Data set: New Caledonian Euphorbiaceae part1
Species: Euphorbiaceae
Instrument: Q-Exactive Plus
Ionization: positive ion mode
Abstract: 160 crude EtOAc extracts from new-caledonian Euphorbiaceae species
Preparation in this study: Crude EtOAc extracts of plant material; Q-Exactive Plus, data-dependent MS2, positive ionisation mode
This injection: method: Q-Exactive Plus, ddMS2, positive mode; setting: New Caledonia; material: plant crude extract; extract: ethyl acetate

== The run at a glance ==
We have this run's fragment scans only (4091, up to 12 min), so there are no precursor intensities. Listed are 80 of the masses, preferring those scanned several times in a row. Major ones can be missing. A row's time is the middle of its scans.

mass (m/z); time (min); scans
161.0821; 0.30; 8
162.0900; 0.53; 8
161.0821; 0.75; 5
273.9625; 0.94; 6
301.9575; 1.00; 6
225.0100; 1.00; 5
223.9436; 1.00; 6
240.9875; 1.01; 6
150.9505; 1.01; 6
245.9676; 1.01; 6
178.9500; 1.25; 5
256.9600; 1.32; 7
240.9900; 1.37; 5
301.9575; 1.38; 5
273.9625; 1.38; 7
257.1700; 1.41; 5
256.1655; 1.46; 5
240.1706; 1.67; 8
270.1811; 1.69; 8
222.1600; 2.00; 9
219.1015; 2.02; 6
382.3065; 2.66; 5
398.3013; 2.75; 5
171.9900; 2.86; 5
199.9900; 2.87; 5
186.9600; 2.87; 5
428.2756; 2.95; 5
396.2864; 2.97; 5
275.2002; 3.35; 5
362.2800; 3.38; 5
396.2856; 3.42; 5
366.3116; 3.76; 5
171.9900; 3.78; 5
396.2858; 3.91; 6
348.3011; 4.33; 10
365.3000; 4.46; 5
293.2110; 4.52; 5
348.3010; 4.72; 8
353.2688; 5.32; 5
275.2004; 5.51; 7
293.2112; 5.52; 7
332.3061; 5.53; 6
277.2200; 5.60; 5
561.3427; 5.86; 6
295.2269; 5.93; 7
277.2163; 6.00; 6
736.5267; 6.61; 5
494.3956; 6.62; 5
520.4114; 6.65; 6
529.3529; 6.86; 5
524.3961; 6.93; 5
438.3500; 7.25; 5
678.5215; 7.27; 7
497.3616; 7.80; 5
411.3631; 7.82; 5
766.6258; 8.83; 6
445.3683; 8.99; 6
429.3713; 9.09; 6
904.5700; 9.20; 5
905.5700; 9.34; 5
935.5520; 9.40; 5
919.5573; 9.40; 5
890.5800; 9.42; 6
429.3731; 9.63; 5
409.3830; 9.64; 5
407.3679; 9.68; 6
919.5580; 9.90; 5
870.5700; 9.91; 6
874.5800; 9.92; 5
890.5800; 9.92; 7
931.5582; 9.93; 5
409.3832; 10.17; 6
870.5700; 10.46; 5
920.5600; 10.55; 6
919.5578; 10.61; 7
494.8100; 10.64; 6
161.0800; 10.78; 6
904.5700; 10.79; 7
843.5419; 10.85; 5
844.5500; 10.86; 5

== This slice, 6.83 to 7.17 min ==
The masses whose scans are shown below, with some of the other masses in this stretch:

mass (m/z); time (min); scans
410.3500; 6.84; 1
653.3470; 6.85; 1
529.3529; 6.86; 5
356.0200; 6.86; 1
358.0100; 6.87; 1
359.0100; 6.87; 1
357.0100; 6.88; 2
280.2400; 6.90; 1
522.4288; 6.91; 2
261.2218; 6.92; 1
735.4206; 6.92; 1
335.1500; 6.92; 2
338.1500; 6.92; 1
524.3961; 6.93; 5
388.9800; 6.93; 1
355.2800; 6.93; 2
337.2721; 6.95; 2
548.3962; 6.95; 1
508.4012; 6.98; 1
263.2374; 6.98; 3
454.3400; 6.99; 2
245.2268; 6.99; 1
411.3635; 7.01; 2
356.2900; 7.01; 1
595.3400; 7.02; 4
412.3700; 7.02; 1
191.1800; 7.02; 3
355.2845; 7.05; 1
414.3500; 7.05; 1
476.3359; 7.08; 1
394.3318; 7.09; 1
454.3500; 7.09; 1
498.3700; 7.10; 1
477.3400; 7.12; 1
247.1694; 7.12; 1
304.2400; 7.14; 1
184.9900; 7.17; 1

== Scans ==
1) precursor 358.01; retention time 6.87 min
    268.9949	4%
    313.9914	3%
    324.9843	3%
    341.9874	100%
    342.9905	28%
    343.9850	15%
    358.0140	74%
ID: Likely inorganic or metal-containing ion.

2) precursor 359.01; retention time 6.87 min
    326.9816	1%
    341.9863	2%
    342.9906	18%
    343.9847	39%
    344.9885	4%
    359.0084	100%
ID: Likely inorganic or metal-containing ion.

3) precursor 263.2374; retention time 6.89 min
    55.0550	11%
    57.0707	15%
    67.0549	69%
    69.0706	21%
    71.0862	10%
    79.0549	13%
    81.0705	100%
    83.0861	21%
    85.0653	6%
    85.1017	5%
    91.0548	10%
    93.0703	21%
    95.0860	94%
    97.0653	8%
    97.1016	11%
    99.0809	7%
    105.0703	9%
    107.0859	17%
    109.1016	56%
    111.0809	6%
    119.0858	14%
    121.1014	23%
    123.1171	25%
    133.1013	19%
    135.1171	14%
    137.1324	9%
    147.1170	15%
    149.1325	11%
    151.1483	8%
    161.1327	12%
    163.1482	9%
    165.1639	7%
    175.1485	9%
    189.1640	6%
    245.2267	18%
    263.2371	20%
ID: C18H32O2, seen as [M+H-H2O]+: FA 18:2.
Annotated peaks: 55.0550: C4H7+; 57.0707: C4H9+; 67.0549: C5H7+; 69.0706: C5H9+; 71.0862: C5H11+; 79.0549: C6H7+; 81.0705: C6H9+; 83.0861: C6H11+; 85.0653: C5H9O+; 91.0548: C7H7+; 93.0703: C7H9+; 95.0860: C7H11+; 97.0653: C6H9O+; 97.1016: C7H13+; 99.0809: C6H11O+; 105.0703: C8H9+; 107.0859: C8H11+; 109.1016: C8H13+; 111.0809: C7H11O+; 119.0858: C9H11+; 123.1171: C9H15+; 137.1324: C10H17+; 147.1170: C11H15+; 149.1325: C11H17+; 161.1327: C12H17+; 175.1485: C13H19+ loss of C5H12O; 263.2371: C18H31O+ precursor

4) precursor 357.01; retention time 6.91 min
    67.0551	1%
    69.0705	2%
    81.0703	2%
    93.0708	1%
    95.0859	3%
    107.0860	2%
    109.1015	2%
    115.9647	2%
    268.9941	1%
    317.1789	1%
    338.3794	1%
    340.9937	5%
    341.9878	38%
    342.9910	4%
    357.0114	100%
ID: Small ions: 109.1015 C8H13+, 95.0859 C7H11+, 81.0703 C6H9+.

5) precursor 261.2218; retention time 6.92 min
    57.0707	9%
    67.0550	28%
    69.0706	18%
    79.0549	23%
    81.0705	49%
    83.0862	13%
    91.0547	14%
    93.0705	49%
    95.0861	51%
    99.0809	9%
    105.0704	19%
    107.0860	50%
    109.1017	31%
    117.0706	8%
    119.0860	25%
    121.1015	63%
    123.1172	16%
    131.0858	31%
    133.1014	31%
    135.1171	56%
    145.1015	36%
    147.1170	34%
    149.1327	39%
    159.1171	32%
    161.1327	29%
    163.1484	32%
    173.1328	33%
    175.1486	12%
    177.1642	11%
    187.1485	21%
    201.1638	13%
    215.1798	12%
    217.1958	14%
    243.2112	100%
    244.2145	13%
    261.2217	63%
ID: FA 18:3, C18H30O2, [M+H-H2O]+ (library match). Belongs to fatty acid.
Annotated peaks: 57.0707: C4H9+; 67.0550: C5H7+; 69.0706: C5H9+; 79.0549: C6H7+; 81.0705: C6H9+; 83.0862: C6H11+; 91.0547: C7H7+; 93.0705: C7H9+; 95.0861: C7H11+; 105.0704: C8H9+; 107.0860: C8H11+; 109.1017: C8H13+; 117.0706: C9H9+; 119.0860: C9H11+; 123.1172: C9H15+; 131.0858: C10H11+; 145.1015: C11H13+; 147.1170: C11H15+; 149.1327: C11H17+; 159.1171: C12H15+; 161.1327: C12H17+; 163.1484: C12H19+ loss of C6H10O; 173.1328: C13H17+ loss of C5H12O; 175.1486: C13H19+ loss of C5H10O; 177.1642: C13H21+ loss of C5H8O; 187.1485: C14H19+ loss of C4H10O; 201.1638: C15H21+ loss of C3H8O; 215.1798: C16H23+ loss of C2H6O; 217.1958: C16H25+ loss of C2H4O; 243.2112: C18H27+ loss of H2O; 261.2217: C18H29O+ precursor

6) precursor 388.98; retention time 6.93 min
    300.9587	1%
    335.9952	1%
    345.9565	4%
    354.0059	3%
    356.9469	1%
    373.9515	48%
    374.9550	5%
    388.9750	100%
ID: Likely inorganic or metal-containing ion.

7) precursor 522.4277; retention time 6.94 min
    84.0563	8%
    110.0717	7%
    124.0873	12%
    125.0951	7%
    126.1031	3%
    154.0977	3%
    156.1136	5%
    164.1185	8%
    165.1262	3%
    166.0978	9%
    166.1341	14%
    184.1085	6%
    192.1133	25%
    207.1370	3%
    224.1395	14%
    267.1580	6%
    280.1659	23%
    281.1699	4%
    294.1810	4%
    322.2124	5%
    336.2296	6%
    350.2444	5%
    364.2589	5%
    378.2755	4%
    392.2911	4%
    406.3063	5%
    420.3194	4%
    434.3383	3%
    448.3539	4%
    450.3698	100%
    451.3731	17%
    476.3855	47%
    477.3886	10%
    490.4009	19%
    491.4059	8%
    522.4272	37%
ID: Small ions: 166.1341 C9H16N3+, 166.0978 C8H12N3O+, 164.1185 C9H14N3+, 124.0873 C6H10N3+.

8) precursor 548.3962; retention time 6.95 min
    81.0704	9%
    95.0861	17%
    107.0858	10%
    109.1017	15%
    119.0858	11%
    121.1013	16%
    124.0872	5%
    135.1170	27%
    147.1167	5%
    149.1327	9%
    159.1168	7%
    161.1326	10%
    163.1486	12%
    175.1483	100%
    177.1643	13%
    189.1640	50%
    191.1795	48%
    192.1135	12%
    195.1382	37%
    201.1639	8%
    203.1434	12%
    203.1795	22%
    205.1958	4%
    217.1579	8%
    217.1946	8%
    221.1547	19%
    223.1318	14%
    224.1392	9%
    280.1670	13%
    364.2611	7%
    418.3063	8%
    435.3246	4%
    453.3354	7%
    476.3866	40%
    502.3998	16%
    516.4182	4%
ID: Small ions: 163.1486 C12H19+, 161.1326 C12H17+, 159.1168 C12H15+, 149.1327 C11H17+, 119.0858 C9H11+, 109.1017 C8H13+, 107.0858 C8H11+, 95.0861 C7H11+, 81.0704 C6H9+.

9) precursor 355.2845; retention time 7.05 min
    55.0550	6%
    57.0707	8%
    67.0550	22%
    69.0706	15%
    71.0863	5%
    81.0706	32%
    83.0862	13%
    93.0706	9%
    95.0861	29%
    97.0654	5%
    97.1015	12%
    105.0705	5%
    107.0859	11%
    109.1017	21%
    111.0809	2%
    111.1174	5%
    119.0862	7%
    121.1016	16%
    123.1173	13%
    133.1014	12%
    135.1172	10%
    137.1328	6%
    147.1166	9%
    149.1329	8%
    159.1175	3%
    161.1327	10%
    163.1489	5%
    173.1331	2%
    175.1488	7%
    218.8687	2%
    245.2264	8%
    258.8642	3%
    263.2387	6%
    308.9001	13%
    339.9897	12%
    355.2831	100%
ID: Tentative: MG 18:2 (C21H38O4, [M+H]+).
Annotated peaks: 81.0706: C6H9+; 83.0862: C6H11+; 93.0706: C7H9+; 95.0861: C7H11+; 97.0654: C6H9O+; 97.1015: C7H13+; 105.0705: C8H9+; 107.0859: C8H11+; 109.1017: C8H13+; 111.0809: C7H11O+; 111.1174: C8H15+; 119.0862: C9H11+; 123.1173: C9H15+; 137.1328: C10H17+; 147.1166: C11H15+; 149.1329: C11H17+; 161.1327: C12H17+; 163.1489: C12H19+; 175.1488: C13H19+; 245.2264: C18H29+; 355.2831: C21H39O4+ precursor

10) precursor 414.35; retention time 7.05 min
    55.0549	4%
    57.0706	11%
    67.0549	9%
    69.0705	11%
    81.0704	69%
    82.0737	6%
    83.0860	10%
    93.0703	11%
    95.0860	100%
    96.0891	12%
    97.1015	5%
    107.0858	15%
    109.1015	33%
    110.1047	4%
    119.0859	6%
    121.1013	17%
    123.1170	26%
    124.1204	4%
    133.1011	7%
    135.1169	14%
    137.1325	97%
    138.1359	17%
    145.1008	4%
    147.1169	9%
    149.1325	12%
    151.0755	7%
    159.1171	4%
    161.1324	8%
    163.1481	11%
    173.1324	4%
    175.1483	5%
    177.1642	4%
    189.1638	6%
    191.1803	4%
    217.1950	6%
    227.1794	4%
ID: Small ions: 163.1481 C12H19+, 161.1324 C12H17+, 149.1325 C11H17+, 147.1169 C11H15+, 137.1325 C10H17+, 123.1170 C9H15+, 119.0859 C9H11+, 109.1015 C8H13+, 107.0858 C8H11+, 97.1015 C7H13+, 95.0860 C7H11+, 93.0703 C7H9+, 83.0860 C6H11+, 81.0704 C6H9+, 69.0705 C5H9+, 67.0549 C5H7+, 57.0706 C4H9+.

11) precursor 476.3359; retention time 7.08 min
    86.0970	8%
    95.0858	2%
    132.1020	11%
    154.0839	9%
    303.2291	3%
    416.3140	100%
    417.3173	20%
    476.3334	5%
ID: Small ions: 132.1020 C6H14NO2+, 86.0970 C5H12N+.

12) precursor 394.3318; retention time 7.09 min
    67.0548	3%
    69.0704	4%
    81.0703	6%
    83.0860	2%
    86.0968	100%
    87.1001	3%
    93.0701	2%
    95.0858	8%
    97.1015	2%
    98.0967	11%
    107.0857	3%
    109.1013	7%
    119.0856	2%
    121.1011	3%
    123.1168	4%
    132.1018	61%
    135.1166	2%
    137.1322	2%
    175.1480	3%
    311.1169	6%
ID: FA 18:2 amide of leucine, C24H43NO3, [M+H]+ (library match). Compound class: N-acyl amide.
Annotated peaks: 67.0548: C5H7+; 69.0704: C5H9+; 81.0703: C6H9+; 83.0860: C6H11+; 86.0968: C5H12N+; 93.0701: C7H9+; 95.0858: C7H11+; 97.1015: C7H13+; 98.0967: C6H12N+; 107.0857: C8H11+; 109.1013: C8H13+; 119.0856: C9H11+; 123.1168: C9H15+; 132.1018: C6H14NO2+; 137.1322: C10H17+; 175.1480: C13H19+

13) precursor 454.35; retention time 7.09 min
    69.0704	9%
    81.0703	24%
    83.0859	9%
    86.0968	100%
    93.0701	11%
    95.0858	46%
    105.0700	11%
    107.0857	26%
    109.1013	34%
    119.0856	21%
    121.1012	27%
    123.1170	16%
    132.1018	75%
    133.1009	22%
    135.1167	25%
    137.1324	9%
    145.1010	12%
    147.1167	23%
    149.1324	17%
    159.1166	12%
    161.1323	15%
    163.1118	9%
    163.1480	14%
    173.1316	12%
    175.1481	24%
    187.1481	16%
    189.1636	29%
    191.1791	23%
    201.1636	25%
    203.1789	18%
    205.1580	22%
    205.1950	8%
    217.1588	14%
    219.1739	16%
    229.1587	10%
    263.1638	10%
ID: Small ions: 163.1480 C12H19+, 161.1323 C12H17+, 159.1166 C12H15+, 149.1324 C11H17+, 147.1167 C11H15+, 145.1010 C11H13+, 137.1324 C10H17+, 123.1170 C9H15+, 119.0856 C9H11+, 109.1013 C8H13+, 107.0857 C8H11+, 105.0700 C8H9+, 95.0858 C7H11+, 93.0701 C7H9+, 86.0968 C5H12N+, 83.0859 C6H11+, 81.0703 C6H9+, 69.0704 C5H9+.

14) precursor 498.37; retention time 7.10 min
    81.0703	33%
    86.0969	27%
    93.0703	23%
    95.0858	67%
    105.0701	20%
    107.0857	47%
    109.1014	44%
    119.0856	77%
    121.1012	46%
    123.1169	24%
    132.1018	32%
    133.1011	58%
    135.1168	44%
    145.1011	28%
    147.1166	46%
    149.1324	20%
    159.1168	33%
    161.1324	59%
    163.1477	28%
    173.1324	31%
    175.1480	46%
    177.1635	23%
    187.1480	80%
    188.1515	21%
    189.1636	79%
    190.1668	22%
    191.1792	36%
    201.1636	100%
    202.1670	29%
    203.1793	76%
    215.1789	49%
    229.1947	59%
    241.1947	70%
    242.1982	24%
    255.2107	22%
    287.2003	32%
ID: Small ions: 173.1324 C13H17+, 163.1477 C12H19+, 161.1324 C12H17+, 159.1168 C12H15+, 149.1324 C11H17+, 147.1166 C11H15+, 145.1011 C11H13+, 123.1169 C9H15+, 119.0856 C9H11+, 109.1014 C8H13+, 107.0857 C8H11+, 105.0701 C8H9+, 95.0858 C7H11+, 93.0703 C7H9+, 86.0969 C5H12N+, 81.0703 C6H9+.

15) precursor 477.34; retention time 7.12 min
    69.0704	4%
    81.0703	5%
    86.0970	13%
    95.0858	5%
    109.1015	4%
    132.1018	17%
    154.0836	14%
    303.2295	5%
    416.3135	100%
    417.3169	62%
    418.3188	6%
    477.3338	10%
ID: Best ion formula, uncertain: C26H47NNaO5+. What was isolated is the M+1 isotope of that ion.

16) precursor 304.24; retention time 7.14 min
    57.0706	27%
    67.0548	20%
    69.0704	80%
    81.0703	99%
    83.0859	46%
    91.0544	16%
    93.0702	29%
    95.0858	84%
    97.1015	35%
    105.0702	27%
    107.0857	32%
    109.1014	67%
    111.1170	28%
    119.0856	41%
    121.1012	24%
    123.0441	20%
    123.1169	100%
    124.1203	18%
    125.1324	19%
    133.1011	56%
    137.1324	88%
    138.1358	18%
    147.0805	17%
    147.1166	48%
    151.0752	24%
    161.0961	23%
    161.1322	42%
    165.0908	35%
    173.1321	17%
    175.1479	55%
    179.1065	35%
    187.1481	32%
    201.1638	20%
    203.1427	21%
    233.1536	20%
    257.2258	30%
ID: Small ions: 161.1322 C12H17+, 147.1166 C11H15+, 137.1324 C10H17+, 125.1324 C9H17+, 123.1169 C9H15+, 119.0856 C9H11+, 111.1170 C8H15+, 109.1014 C8H13+, 107.0857 C8H11+, 105.0702 C8H9+, 97.1015 C7H13+, 95.0858 C7H11+, 93.0702 C7H9+, 91.0544 C7H7+, 83.0859 C6H11+, 81.0703 C6H9+, 69.0704 C5H9+, 67.0548 C5H7+, 57.0706 C4H9+.

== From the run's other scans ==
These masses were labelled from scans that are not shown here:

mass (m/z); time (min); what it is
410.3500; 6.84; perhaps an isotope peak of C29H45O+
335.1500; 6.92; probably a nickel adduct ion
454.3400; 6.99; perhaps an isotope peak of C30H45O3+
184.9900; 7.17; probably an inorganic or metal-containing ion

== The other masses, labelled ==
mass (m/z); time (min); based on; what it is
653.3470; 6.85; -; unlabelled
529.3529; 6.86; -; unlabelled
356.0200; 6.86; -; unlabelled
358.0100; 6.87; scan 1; probably an inorganic or metal-containing ion
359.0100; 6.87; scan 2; probably an inorganic or metal-containing ion
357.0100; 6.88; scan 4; unlabelled
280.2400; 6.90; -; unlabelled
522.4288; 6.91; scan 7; unlabelled
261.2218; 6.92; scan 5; putatively FA 18:3, C18H30O2 [M+H-H2O]+
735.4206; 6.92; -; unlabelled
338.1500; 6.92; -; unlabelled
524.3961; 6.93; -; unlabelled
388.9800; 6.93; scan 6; probably an inorganic or metal-containing ion
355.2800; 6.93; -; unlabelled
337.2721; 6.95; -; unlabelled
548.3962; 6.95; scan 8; unlabelled
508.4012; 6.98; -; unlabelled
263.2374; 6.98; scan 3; putatively FA 18:2, C18H32O2 [M+H-H2O]+
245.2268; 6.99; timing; probably [M+H-2H2O]+ of the molecule that gives 263.2374 (putatively FA 18:2)
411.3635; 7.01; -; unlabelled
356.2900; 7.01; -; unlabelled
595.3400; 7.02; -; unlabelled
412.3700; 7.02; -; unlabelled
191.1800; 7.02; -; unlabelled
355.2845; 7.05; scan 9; tentatively MG 18:2 or an isomer, C21H38O4 [M+H]+
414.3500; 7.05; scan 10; unlabelled
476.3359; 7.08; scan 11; unlabelled
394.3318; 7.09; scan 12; putatively FA 18:2 amide of leucine, C24H43NO3 [M+H]+
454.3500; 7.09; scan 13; unlabelled
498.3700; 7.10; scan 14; unlabelled
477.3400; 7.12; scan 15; perhaps an isotope peak of C26H47NNaO5+
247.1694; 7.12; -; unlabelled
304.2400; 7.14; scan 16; unlabelled

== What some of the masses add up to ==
- At 6.98 min, 2 masses probably come from one molecule, putatively FA 18:2 (C18H32O2): 263.2374 [M+H-H2O]+ and 245.2268 [M+H-2H2O]+.